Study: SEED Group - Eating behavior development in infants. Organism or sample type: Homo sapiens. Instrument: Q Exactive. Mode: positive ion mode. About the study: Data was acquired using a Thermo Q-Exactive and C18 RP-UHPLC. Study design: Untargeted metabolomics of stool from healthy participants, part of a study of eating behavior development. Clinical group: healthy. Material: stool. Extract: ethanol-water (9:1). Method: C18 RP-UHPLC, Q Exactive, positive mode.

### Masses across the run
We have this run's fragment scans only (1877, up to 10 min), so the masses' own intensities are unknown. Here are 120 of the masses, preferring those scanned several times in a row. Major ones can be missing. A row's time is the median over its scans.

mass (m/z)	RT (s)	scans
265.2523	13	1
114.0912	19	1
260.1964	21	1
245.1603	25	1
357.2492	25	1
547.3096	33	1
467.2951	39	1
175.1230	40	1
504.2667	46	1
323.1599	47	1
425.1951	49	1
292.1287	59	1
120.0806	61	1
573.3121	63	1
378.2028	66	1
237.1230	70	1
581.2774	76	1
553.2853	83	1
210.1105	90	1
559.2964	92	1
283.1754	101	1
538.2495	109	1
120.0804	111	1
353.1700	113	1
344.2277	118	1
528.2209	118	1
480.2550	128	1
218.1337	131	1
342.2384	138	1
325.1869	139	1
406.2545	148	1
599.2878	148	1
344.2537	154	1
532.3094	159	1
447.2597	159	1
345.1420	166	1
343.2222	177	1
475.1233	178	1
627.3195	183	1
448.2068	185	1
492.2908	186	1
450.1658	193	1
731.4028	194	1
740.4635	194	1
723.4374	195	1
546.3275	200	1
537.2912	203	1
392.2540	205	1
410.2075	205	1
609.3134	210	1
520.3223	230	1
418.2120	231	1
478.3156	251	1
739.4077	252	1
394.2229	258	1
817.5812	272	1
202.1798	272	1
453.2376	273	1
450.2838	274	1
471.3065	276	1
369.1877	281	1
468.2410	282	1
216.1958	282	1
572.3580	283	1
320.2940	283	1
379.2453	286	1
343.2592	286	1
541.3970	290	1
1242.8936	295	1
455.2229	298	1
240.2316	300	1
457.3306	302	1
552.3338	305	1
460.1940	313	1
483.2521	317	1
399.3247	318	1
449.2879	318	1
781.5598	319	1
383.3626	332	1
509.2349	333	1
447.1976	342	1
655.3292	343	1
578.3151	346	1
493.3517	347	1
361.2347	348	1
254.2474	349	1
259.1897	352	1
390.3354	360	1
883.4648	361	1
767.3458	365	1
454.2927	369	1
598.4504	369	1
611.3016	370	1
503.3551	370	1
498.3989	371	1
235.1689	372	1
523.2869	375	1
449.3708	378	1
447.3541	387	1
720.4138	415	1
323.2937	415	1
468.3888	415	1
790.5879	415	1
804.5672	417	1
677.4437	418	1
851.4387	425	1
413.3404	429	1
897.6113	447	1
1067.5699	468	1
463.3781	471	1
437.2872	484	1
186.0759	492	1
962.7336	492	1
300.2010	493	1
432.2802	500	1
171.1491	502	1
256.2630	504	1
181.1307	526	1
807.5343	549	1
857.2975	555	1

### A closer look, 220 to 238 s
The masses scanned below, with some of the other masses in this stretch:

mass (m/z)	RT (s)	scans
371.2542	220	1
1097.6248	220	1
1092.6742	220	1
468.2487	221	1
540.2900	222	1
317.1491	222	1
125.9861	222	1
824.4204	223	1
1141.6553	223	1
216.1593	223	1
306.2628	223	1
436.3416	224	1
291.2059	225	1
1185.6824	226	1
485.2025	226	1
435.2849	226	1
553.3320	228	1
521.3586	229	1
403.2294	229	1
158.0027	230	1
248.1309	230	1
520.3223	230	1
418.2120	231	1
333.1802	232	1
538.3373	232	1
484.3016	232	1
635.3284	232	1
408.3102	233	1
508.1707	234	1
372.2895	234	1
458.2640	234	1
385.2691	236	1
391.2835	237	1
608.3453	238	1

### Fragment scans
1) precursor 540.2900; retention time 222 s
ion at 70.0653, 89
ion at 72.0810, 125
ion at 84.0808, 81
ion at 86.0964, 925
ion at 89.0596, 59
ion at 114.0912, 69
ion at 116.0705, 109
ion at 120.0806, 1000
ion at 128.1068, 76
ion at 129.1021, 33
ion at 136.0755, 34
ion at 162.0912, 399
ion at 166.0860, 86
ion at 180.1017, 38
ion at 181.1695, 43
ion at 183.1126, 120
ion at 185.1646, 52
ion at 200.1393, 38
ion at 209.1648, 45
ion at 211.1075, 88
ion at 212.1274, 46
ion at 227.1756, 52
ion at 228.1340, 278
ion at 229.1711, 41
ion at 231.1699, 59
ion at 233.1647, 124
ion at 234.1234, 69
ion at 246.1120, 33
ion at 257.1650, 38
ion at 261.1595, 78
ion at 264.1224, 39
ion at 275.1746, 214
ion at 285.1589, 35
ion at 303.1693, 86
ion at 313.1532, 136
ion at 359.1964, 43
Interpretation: Ion formula probably C26H42N3O9+. Confidence 0.69.
Assigned peaks:
- 70.0653: C4H8N+
- 72.0810: C4H10N+
- 84.0808: C5H10N+
- 86.0964: C5H12N+
- 89.0596: C4H9O2+
- 114.0912: C6H12NO+
- 116.0705: C5H10NO2+
- 120.0806: C8H10N+
- 128.1068: C7H14NO+
- 162.0912: C10H12NO+
- 166.0860: C9H12NO2+
- 181.1695: C11H21N2+
- 183.1126: C9H15N2O2+
- 185.1646: C10H21N2O+
- 209.1648: C12H21N2O+
- 211.1075: C10H15N2O3+
- 212.1274: C11H18NO3+
- 227.1756: C12H23N2O2+
- 228.1340: C10H18N3O3+
- 231.1699: C11H23N2O3+
- 233.1647: C14H21N2O+
- 234.1234: C12H16N3O2+
- 261.1595: C15H21N2O2+
- 275.1746: C16H23N2O2+
- 303.1693: C17H23N2O3+
- 313.1532: C15H23NO6+•
- 359.1964: C20H27N2O4+

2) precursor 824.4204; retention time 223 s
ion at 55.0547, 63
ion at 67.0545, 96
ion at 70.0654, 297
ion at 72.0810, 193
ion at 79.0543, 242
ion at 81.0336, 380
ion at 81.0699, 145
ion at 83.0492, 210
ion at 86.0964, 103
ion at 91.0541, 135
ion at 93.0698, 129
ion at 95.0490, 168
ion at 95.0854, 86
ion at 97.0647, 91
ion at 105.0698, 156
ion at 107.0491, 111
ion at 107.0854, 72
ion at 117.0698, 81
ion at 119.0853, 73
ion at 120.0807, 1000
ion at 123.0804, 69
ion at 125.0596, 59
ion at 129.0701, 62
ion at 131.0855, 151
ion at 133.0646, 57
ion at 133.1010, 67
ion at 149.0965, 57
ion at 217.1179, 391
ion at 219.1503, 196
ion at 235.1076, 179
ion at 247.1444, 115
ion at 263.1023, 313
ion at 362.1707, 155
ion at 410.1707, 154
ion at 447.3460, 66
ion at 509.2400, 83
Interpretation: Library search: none. No formula scored well. Fragments with one fitting formula: 149.0965 C10H13O+, 133.1010 C10H13+, 131.0855 C10H11+, 129.0701 C10H9+, 125.0596 C7H9O2+, 123.0804 C8H11O+, 120.0807 C8H10N+, 119.0853 C9H11+, 117.0698 C9H9+, 107.0854 C8H11+, 107.0491 C7H7O+, 105.0698 C8H9+, 97.0647 C6H9O+, 95.0854 C7H11+, 95.0490 C6H7O+, 93.0698 C7H9+, 91.0541 C7H7+, 86.0964 C5H12N+, 83.0492 C5H7O+, 81.0699 C6H9+, 81.0336 C5H5O+, 79.0543 C6H7+, 72.0810 C4H10N+, 70.0654 C4H8N+, 67.0545 C5H7+, 55.0547 C4H7+. Possible markers: 120.0807 (phenylalanine immonium), 70.0654 (proline immonium).

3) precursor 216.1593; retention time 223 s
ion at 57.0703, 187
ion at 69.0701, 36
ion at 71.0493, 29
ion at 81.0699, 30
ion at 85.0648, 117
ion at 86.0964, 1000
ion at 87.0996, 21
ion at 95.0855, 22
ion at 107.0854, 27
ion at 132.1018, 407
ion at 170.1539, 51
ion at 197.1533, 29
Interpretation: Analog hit: Leu-C7:0 | CCCCCCC(=O)NC(CC(C)C)C(=O)O | [M+H]+ | delta -28.0313 | -C2H4. (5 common, 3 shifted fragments) That gives C11H21NO3 ([M+H]+).
Assigned peaks:
- 57.0703: C4H9+
- 69.0701: C5H9+
- 85.0648: C5H9O+
- 86.0964: C5H12N+
- 95.0855: C7H11+
- 132.1018: C6H14NO2+ (C5H8O lost)
- 170.1539: C10H20NO+ (CH2O2 lost)

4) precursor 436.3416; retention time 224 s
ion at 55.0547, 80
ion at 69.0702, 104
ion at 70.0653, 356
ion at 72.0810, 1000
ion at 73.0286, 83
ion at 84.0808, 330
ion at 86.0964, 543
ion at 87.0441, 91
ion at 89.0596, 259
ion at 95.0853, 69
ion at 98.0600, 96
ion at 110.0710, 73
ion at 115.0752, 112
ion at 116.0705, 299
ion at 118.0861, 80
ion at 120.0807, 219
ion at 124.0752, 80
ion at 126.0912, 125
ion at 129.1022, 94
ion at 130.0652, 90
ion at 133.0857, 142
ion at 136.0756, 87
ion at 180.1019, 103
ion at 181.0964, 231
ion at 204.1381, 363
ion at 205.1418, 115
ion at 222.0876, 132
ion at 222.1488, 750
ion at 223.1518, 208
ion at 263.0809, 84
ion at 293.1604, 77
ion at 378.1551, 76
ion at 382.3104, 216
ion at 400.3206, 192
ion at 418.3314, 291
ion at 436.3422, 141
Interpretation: Ion C26H46NO4+, likely [M+H]+ of C26H45NO4; structure open. Confidence 0.81.
Assigned peaks:
- 55.0547: C4H7+
- 69.0702: C5H9+
- 70.0653: C4H8N+
- 72.0810: C4H10N+
- 73.0286: C3H5O2+
- 84.0808: C5H10N+
- 86.0964: C5H12N+
- 87.0441: C4H7O2+
- 95.0853: C7H11+
- 98.0600: C5H8NO+
- 115.0752: C6H11O2+
- 116.0705: C5H10NO2+
- 118.0861: C5H12NO2+
- 120.0807: C8H10N+
- 124.0752: C7H10NO+
- 126.0912: C7H12NO+
- 130.0652: C9H8N+
- 136.0756: C8H10NO+
- 180.1019: C10H14NO2+
- 204.1381: C13H18NO+
- 222.0876: C12H14O4+•
- 222.1488: C13H20NO2+
- 382.3104: C26H40NO+ (3 H2O lost)
- 400.3206: C26H42NO2+ (2 H2O lost)
- 418.3314: C26H44NO3+ (H2O lost)
- 436.3422: C26H46NO4+ (precursor)
Possible structures for C26H45NO4 [M+H]+ (probability):
- 5% C=CCCCCCCCC(=O)N(C(=O)CCCCCCCC=C)C(C(=O)O)C(C)CC (in silico)
- 4% CCCCCCCCCCCCCCCCCNC(Cc1ccc(O)c(O)c1)C(=O)O
- 3% CCCCCc1cc(C)c(CCCCCCCCCCC(=O)NC(C(=O)O)C(C)C)o1 (in silico)
- 88% something else

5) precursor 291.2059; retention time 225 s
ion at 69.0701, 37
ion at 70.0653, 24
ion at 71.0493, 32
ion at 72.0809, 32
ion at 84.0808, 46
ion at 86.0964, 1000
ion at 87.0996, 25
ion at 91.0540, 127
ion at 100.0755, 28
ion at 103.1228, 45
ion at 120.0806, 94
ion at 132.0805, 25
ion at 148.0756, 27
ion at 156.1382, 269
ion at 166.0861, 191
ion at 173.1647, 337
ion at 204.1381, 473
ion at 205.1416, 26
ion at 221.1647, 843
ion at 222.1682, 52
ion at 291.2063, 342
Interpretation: Ion C17H27N2O2+, likely [M+H]+ of C17H26N2O2; structure open. Confidence 0.79.
Assigned peaks:
- 84.0808: C5H10N+
- 86.0964: C5H12N+
- 91.0540: C7H7+
- 103.1228: C5H15N2+
- 120.0806: C8H10N+
- 156.1382: C9H18NO+
- 166.0861: C9H12NO2+
- 173.1647: C9H21N2O+
- 204.1381: C13H18NO+ (C4H9NO lost)
- 221.1647: C13H21N2O+ (C4H6O lost)
- 291.2063: C17H27N2O2+ (precursor)

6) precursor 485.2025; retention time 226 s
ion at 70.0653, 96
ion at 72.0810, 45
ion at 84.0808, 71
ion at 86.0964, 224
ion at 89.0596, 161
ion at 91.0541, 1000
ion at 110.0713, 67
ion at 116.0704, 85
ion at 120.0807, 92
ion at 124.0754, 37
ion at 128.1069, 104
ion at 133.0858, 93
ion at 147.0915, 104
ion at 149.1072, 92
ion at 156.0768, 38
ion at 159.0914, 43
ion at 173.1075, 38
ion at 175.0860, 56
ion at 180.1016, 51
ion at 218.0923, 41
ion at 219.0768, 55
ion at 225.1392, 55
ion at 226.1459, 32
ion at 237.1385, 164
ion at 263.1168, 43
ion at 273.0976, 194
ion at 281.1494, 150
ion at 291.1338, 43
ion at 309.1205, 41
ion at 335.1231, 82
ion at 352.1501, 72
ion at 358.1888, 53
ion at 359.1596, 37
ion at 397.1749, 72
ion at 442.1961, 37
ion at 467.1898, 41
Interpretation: Ion C24H29N4O7+, likely [M+H]+ of C24H28N4O7; structure open. Confidence 0.90.
Assigned peaks:
- 70.0653: C4H8N+
- 72.0810: C4H10N+
- 84.0808: C5H10N+
- 86.0964: C5H12N+
- 91.0541: C7H7+
- 110.0713: C5H8N3+
- 116.0704: C5H10NO2+
- 120.0807: C8H10N+
- 128.1069: C7H14NO+
- 147.0915: C9H11N2+
- 149.1072: C9H13N2+
- 159.0914: C10H11N2+
- 175.0860: C10H11N2O+
- 180.1016: C10H14NO2+
- 218.0923: C11H12N3O2+
- 219.0768: C11H11N2O3+
- 225.1392: C15H17N2+
- 237.1385: C16H17N2+
- 263.1168: C17H15N2O+
- 281.1494: C14H21N2O4+
- 291.1338: C15H19N2O4+
- 335.1231: C16H19N2O6+
- 352.1501: C16H22N3O6+
- 397.1749: C22H25N2O5+ (C2H4N2O2 lost)
- 467.1898: C24H27N4O6+ (H2O lost)

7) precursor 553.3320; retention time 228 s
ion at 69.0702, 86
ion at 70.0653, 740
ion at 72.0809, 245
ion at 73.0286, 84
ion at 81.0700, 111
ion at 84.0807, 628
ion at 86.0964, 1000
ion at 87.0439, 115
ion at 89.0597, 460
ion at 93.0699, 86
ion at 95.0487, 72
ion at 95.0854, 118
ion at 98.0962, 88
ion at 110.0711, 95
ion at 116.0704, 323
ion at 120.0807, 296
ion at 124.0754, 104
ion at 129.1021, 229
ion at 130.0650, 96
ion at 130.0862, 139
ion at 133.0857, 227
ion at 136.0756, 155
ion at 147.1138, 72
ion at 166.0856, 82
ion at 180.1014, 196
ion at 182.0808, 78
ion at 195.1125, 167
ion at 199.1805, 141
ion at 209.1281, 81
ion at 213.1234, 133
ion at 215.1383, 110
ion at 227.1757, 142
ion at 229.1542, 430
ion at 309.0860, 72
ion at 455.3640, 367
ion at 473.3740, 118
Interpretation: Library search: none. Tentative formulas, best first: C25H49N2O11+ 0.30. Losses from the precursor: SO3 to 473.3740. Fragments with one fitting formula: 136.0756 C8H10NO+, 133.0857 C6H13O3+, 130.0862 C6H12NO2+, 130.0650 C9H8N+, 129.1021 C6H13N2O+, 120.0807 C8H10N+, 116.0704 C5H10NO2+, 110.0711 C5H8N3+, 98.0962 C6H12N+, 95.0854 C7H11+, 93.0699 C7H9+, 89.0597 C4H9O2+, 87.0439 C4H7O2+, 86.0964 C5H12N+, 84.0807 C5H10N+, 81.0700 C6H9+, 73.0286 C3H5O2+, 72.0809 C4H10N+, 70.0653 C4H8N+, 69.0702 C5H9+. Possible markers: 136.0756 (tyrosine immonium), 133.0857 (polyethylene glycol unit), 120.0807 (phenylalanine immonium).

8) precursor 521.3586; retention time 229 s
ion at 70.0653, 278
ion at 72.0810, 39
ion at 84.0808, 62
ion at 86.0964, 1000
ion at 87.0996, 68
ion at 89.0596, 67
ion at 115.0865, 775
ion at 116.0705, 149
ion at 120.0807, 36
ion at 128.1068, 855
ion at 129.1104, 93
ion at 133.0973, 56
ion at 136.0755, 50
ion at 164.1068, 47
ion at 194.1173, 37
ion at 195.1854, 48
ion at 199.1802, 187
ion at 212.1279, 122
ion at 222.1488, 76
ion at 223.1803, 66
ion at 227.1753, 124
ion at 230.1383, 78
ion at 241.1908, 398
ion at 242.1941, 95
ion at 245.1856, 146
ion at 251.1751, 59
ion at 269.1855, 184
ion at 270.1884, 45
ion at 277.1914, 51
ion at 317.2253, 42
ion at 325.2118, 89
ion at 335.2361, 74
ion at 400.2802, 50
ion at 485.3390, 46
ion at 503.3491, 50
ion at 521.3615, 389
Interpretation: Ion formula probably C29H49N2O6+. A better scan would help confirm this. Confidence 0.77.
Assigned peaks:
- 70.0653: C4H8N+
- 84.0808: C5H10N+
- 86.0964: C5H12N+
- 115.0865: C5H11N2O+
- 116.0705: C5H10NO2+
- 128.1068: C7H14NO+
- 133.0973: C5H13N2O2+
- 136.0755: C8H10NO+
- 164.1068: C10H14NO+
- 195.1854: C12H23N2+
- 199.1802: C11H23N2O+
- 212.1279: C11H18NO3+
- 222.1488: C13H20NO2+
- 223.1803: C13H23N2O+
- 227.1753: C12H23N2O2+
- 230.1383: C11H20NO4+
- 241.1908: C13H25N2O2+
- 245.1856: C12H25N2O3+
- 251.1751: C14H23N2O2+
- 269.1855: C14H25N2O3+
- 277.1914: C16H25N2O2+
- 325.2118: C17H29N2O4+
- 485.3390: C29H45N2O4+ (2 H2O lost)
- 503.3491: C29H47N2O5+ (H2O lost)
- 521.3615: C29H49N2O6+ (precursor)

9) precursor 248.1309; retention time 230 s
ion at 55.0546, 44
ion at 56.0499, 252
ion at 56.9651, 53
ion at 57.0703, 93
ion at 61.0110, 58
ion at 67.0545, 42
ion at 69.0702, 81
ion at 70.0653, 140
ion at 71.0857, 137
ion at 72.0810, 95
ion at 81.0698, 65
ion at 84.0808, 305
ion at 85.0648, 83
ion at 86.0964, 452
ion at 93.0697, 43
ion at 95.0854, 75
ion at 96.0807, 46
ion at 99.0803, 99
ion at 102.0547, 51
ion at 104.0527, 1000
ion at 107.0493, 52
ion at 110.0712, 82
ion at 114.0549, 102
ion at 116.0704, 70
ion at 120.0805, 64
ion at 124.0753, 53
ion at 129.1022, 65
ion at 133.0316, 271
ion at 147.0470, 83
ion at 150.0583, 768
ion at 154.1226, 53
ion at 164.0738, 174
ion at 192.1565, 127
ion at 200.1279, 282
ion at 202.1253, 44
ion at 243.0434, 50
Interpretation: Formula C11H21NO3S, ion [M+H]+. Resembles Met-C6:0 (CCCCCC(=O)NC(CCSC)C(=O)O) but not peak for peak; possibly an isomer.
Assigned peaks:
- 56.0499: C3H6N+
- 61.0110: C2H5S+
- 71.0857: C5H11+
- 81.0698: C6H9+
- 84.0808: C5H10N+
- 86.0964: C5H12N+
- 99.0803: C6H11O+
- 102.0547: C4H8NO2+
- 104.0527: C4H10NS+
- 133.0316: C5H9O2S+
- 150.0583: C5H12NO2S+ (C6H10O lost)
- 154.1226: C9H16NO+ (C2H6O2S lost)
- 200.1279: C10H18NO3+ (CH4S lost)
- 202.1253: C10H20NOS+ (CH2O2 lost)

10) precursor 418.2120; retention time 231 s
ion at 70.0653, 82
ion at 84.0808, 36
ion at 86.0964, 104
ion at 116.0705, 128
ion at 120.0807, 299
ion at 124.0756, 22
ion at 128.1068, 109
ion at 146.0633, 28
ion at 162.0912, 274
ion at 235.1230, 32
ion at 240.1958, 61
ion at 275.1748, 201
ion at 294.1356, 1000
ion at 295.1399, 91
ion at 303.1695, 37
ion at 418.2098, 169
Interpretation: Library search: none. Tentative formulas, best first: C25H28N3O3+ 0.58. The first would be C25H27N3O3 as [M+H]+. If C25H28N3O3+: peaks explained: 275.1748 C16H23N2O2+, 162.0912 C10H12NO+, 128.1068 C7H14NO+, 120.0807 C8H10N+, 116.0705 C5H10NO2+, 86.0964 C5H12N+, 70.0653 C4H8N+.

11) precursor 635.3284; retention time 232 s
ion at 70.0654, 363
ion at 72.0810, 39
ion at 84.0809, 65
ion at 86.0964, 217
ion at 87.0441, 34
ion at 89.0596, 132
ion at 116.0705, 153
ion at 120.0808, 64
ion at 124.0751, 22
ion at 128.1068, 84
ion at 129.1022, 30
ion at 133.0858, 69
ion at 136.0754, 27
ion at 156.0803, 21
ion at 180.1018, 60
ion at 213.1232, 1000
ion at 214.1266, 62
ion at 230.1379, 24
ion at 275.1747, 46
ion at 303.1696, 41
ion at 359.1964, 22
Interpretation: Ion formula probably C31H47N4O10+. Confidence 0.56.
Assigned peaks:
- 70.0654: C4H8N+
- 84.0809: C5H10N+
- 86.0964: C5H12N+
- 89.0596: C4H9O2+
- 116.0705: C5H10NO2+
- 120.0808: C8H10N+
- 128.1068: C7H14NO+
- 133.0858: C6H13O3+
- 180.1018: C10H14NO2+
- 213.1232: C10H17N2O3+
- 275.1747: C16H23N2O2+
- 303.1696: C17H23N2O3+
Possible structures for C31H46N4O10 [M+H]+ (probability):
- 11% CCC(C)C(N)C(=O)NC(Cc1ccccc1)C(=O)N1CCCC1C(=O)N1CCCC1C(=O)OC1OC(CO)C(O)C(O)C1O (in silico)
- 89% something else

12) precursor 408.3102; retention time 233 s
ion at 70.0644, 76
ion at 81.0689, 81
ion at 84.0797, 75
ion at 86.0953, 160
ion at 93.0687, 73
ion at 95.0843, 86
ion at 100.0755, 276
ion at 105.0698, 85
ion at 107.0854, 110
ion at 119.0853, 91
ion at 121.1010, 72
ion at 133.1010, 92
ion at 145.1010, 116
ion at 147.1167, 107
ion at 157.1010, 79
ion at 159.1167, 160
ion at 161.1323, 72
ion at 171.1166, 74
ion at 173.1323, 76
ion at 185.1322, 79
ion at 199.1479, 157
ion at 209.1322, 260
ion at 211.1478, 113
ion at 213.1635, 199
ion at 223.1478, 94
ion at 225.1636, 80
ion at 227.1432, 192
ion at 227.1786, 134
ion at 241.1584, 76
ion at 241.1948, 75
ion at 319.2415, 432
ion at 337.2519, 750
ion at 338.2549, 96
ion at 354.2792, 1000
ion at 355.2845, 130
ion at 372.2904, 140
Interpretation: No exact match. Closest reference: a known compound, CC(CCC(=O)OCCN)C1CCC2C3C(O)CC4CC(O)CCC4(C)C3CC(O)C12C ([M+H]+ 452.3370), shifted by -44.0262 (-C2H4O). (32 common, 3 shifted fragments) So [M+H]+ of C24H41NO4. The link is tentative.
Assigned peaks:
- 100.0755: C5H10NO+
- 105.0698: C8H9+
- 107.0854: C8H11+
- 119.0853: C9H11+
- 121.1010: C9H13+
- 133.1010: C10H13+
- 147.1167: C11H15+
- 157.1010: C12H13+
- 159.1167: C12H15+
- 161.1323: C12H17+
- 171.1166: C13H15+
- 173.1323: C13H17+
- 185.1322: C14H17+
- 199.1479: C15H19+
- 209.1322: C16H17+
- 211.1478: C16H19+
- 213.1635: C16H21+
- 223.1478: C17H19+
- 319.2415: C24H31+
- 337.2519: C24H33O+
- 354.2792: C24H36NO+ (3 H2O lost)
- 372.2904: C24H38NO2+ (2 H2O lost)

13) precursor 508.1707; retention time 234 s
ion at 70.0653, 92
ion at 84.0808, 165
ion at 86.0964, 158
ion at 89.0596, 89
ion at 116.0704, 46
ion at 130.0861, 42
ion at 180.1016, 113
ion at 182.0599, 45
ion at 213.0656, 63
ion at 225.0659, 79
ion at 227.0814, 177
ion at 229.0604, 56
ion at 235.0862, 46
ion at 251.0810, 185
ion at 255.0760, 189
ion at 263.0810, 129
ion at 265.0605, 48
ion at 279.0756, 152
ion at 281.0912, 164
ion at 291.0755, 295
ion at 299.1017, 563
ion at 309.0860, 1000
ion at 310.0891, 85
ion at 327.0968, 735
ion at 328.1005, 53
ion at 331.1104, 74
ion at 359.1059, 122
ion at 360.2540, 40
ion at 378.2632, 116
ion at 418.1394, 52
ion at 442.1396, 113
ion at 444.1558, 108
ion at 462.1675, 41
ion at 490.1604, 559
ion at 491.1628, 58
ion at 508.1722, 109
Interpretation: Ion C26H26N3O8+, likely [M+H]+ of C26H25N3O8; structure open. Confidence 0.95.
Assigned peaks:
- 70.0653: C4H8N+
- 84.0808: C5H10N+
- 86.0964: C5H12N+
- 89.0596: C4H9O2+
- 116.0704: C5H10NO2+
- 130.0861: C6H12NO2+
- 180.1016: C10H14NO2+
- 182.0599: C12H8NO+
- 213.0656: C12H9N2O2+
- 225.0659: C13H9N2O2+
- 227.0814: C13H11N2O2+
- 229.0604: C12H9N2O3+
- 235.0862: C15H11N2O+
- 251.0810: C15H11N2O2+
- 255.0760: C14H11N2O3+
- 263.0810: C16H11N2O2+
- 265.0605: C15H9N2O3+
- 279.0756: C16H11N2O3+
- 281.0912: C16H13N2O3+
- 291.0755: C17H11N2O3+
- 299.1017: C16H15N2O4+
- 309.0860: C17H13N2O4+
- 327.0968: C17H15N2O5+
- 359.1059: C24H13N3O+•
- 418.1394: C23H20N3O5+ (C3H6O3 lost)
- 442.1396: C25H20N3O5+
- 444.1558: C25H22N3O5+ (CH2O2 + H2O lost)
- 462.1675: C25H24N3O6+ (CH2O2 lost)
- 490.1604: C26H24N3O7+ (H2O lost)
- 508.1722: C26H26N3O8+ (precursor)

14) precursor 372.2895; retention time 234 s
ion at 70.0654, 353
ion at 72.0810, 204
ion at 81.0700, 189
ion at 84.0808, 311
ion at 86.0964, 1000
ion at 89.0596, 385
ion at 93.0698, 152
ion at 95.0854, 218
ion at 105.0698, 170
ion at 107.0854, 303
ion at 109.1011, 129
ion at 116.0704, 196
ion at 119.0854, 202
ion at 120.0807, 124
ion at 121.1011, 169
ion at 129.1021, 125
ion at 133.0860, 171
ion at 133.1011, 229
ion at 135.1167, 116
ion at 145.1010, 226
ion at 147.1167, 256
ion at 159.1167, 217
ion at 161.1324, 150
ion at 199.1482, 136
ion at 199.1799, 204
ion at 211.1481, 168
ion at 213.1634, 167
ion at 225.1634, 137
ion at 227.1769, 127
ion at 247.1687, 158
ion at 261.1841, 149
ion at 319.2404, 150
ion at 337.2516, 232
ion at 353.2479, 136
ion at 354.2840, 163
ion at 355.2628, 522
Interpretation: Elutes with scan 12, and the two masses fit one molecule, C24H41NO4, as [M+H]+ there and [M+H-2H2O]+ here. So this ion is probably C24H38NO2+.
Assigned peaks:
- 70.0654: C4H8N+
- 72.0810: C4H10N+
- 81.0700: C6H9+
- 84.0808: C5H10N+
- 86.0964: C5H12N+
- 93.0698: C7H9+
- 95.0854: C7H11+
- 105.0698: C8H9+
- 107.0854: C8H11+
- 109.1011: C8H13+
- 116.0704: C5H10NO2+
- 119.0854: C9H11+
- 120.0807: C8H10N+
- 121.1011: C9H13+
- 133.1011: C10H13+
- 135.1167: C10H15+
- 145.1010: C11H13+
- 147.1167: C11H15+
- 159.1167: C12H15+
- 161.1324: C12H17+
- 199.1482: C15H19+
- 211.1481: C16H19+
- 213.1634: C16H21+
- 225.1634: C17H21+
- 247.1687: C16H23O2+
- 261.1841: C17H25O2+
- 319.2404: C24H31+ (2 H2O + NH3 lost)
- 337.2516: C24H33O+ (H2O + NH3 lost)
- 355.2628: C24H35O2+ (NH3 lost)
Possible structures for C24H37NO2 [M+H]+ (probability):
- 21% CCN(C=C1CC2C3CC=C4CC(O)CCC4(C)C3CCC2(C)C1=O)CC
- 14% Buxtamine, C=C1C(NC)CCC23CC24CCC2(C)C(C(C)=O)C(O)CC2(C)C4CCC13
- 4% CC12CCC(O)CC1=CCC1C2CCC2(C)C(CC3CCCN3)=C(O)CC12
- 4% CC12CCC(O)CC1=CC(O)C1C2CCC2(C)C(C3CCCCN3)=CCC12
- 57% something else

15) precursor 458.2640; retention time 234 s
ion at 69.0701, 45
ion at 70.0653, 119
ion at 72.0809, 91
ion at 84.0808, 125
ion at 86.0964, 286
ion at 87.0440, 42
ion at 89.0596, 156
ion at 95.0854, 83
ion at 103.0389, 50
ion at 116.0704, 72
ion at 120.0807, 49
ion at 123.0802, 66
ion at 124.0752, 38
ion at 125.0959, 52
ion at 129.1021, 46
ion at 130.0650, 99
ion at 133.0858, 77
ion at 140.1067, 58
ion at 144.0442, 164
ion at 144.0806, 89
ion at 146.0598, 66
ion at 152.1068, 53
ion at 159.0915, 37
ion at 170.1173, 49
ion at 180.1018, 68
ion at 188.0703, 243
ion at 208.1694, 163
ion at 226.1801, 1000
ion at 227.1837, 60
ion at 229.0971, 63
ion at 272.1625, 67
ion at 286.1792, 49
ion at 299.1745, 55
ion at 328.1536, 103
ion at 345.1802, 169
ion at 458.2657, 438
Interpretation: Ion formula probably C25H36N3O5+. Confidence 0.77.
Assigned peaks:
- 69.0701: C5H9+
- 70.0653: C4H8N+
- 72.0809: C4H10N+
- 84.0808: C5H10N+
- 86.0964: C5H12N+
- 87.0440: C4H7O2+
- 95.0854: C7H11+
- 103.0389: C4H7O3+
- 116.0704: C5H10NO2+
- 120.0807: C8H10N+
- 123.0802: C8H11O+
- 125.0959: C8H13O+
- 129.1021: C6H13N2O+
- 130.0650: C9H8N+
- 140.1067: C8H14NO+
- 144.0442: C9H6NO+
- 144.0806: C10H10N+
- 146.0598: C9H8NO+
- 152.1068: C9H14NO+
- 170.1173: C9H16NO2+
- 180.1018: C10H14NO2+
- 188.0703: C11H10NO2+
- 208.1694: C13H22NO+
- 226.1801: C13H24NO2+
- 229.0971: C13H13N2O2+
- 286.1792: C18H24NO2+
- 299.1745: C18H23N2O2+
- 328.1536: C19H22NO4+
- 345.1802: C19H25N2O4+
- 458.2657: C25H36N3O5+ (precursor)

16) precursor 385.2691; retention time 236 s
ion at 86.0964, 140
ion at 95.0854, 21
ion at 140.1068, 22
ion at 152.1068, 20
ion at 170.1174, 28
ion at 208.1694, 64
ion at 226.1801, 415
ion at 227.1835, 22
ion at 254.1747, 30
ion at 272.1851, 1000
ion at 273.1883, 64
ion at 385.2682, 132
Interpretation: Ion formula probably C20H37N2O5+. Confidence 0.51.
Assigned peaks:
- 86.0964: C5H12N+
- 208.1694: C13H22NO+
- 226.1801: C13H24NO2+
- 272.1851: C14H26NO4+
- 385.2682: C20H37N2O5+ (precursor)

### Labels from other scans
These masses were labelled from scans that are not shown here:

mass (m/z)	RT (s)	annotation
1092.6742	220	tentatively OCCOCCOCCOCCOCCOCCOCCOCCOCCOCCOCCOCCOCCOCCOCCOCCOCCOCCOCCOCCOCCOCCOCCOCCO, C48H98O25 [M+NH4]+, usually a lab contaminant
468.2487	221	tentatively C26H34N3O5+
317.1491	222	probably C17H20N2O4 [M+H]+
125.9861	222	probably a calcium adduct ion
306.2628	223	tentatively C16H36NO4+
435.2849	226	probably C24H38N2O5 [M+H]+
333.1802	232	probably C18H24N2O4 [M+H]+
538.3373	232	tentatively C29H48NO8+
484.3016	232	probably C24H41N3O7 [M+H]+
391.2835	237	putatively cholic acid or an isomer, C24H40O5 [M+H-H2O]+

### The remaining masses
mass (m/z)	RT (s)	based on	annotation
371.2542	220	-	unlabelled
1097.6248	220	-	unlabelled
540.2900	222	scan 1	tentatively C26H42N3O9+
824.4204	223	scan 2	unlabelled
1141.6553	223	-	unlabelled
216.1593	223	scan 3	probably C11H21NO3 [M+H]+
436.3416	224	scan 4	probably C26H45NO4 [M+H]+
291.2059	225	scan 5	probably C17H26N2O2 [M+H]+
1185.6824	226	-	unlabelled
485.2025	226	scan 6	probably C24H28N4O7 [M+H]+
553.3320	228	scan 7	unlabelled
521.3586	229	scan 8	tentatively C29H49N2O6+
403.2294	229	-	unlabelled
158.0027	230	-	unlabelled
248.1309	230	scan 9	tentatively Met-C6:0 or an isomer, C11H21NO3S [M+H]+
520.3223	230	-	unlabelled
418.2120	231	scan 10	unlabelled
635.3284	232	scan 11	tentatively C31H47N4O10+
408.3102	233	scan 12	probably C24H41NO4 [M+H]+
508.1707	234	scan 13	probably C26H25N3O8 [M+H]+
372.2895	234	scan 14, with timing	probably [M+H-2H2O]+ of the molecule that gives 408.3102 (C24H41NO4)
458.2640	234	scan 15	tentatively C25H36N3O5+
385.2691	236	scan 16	tentatively C20H37N2O5+
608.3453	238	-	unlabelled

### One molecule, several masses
- At 233 s, 2 masses probably come from one molecule, C24H41NO4: 408.3102 [M+H]+ and 372.2895 [M+H-2H2O]+.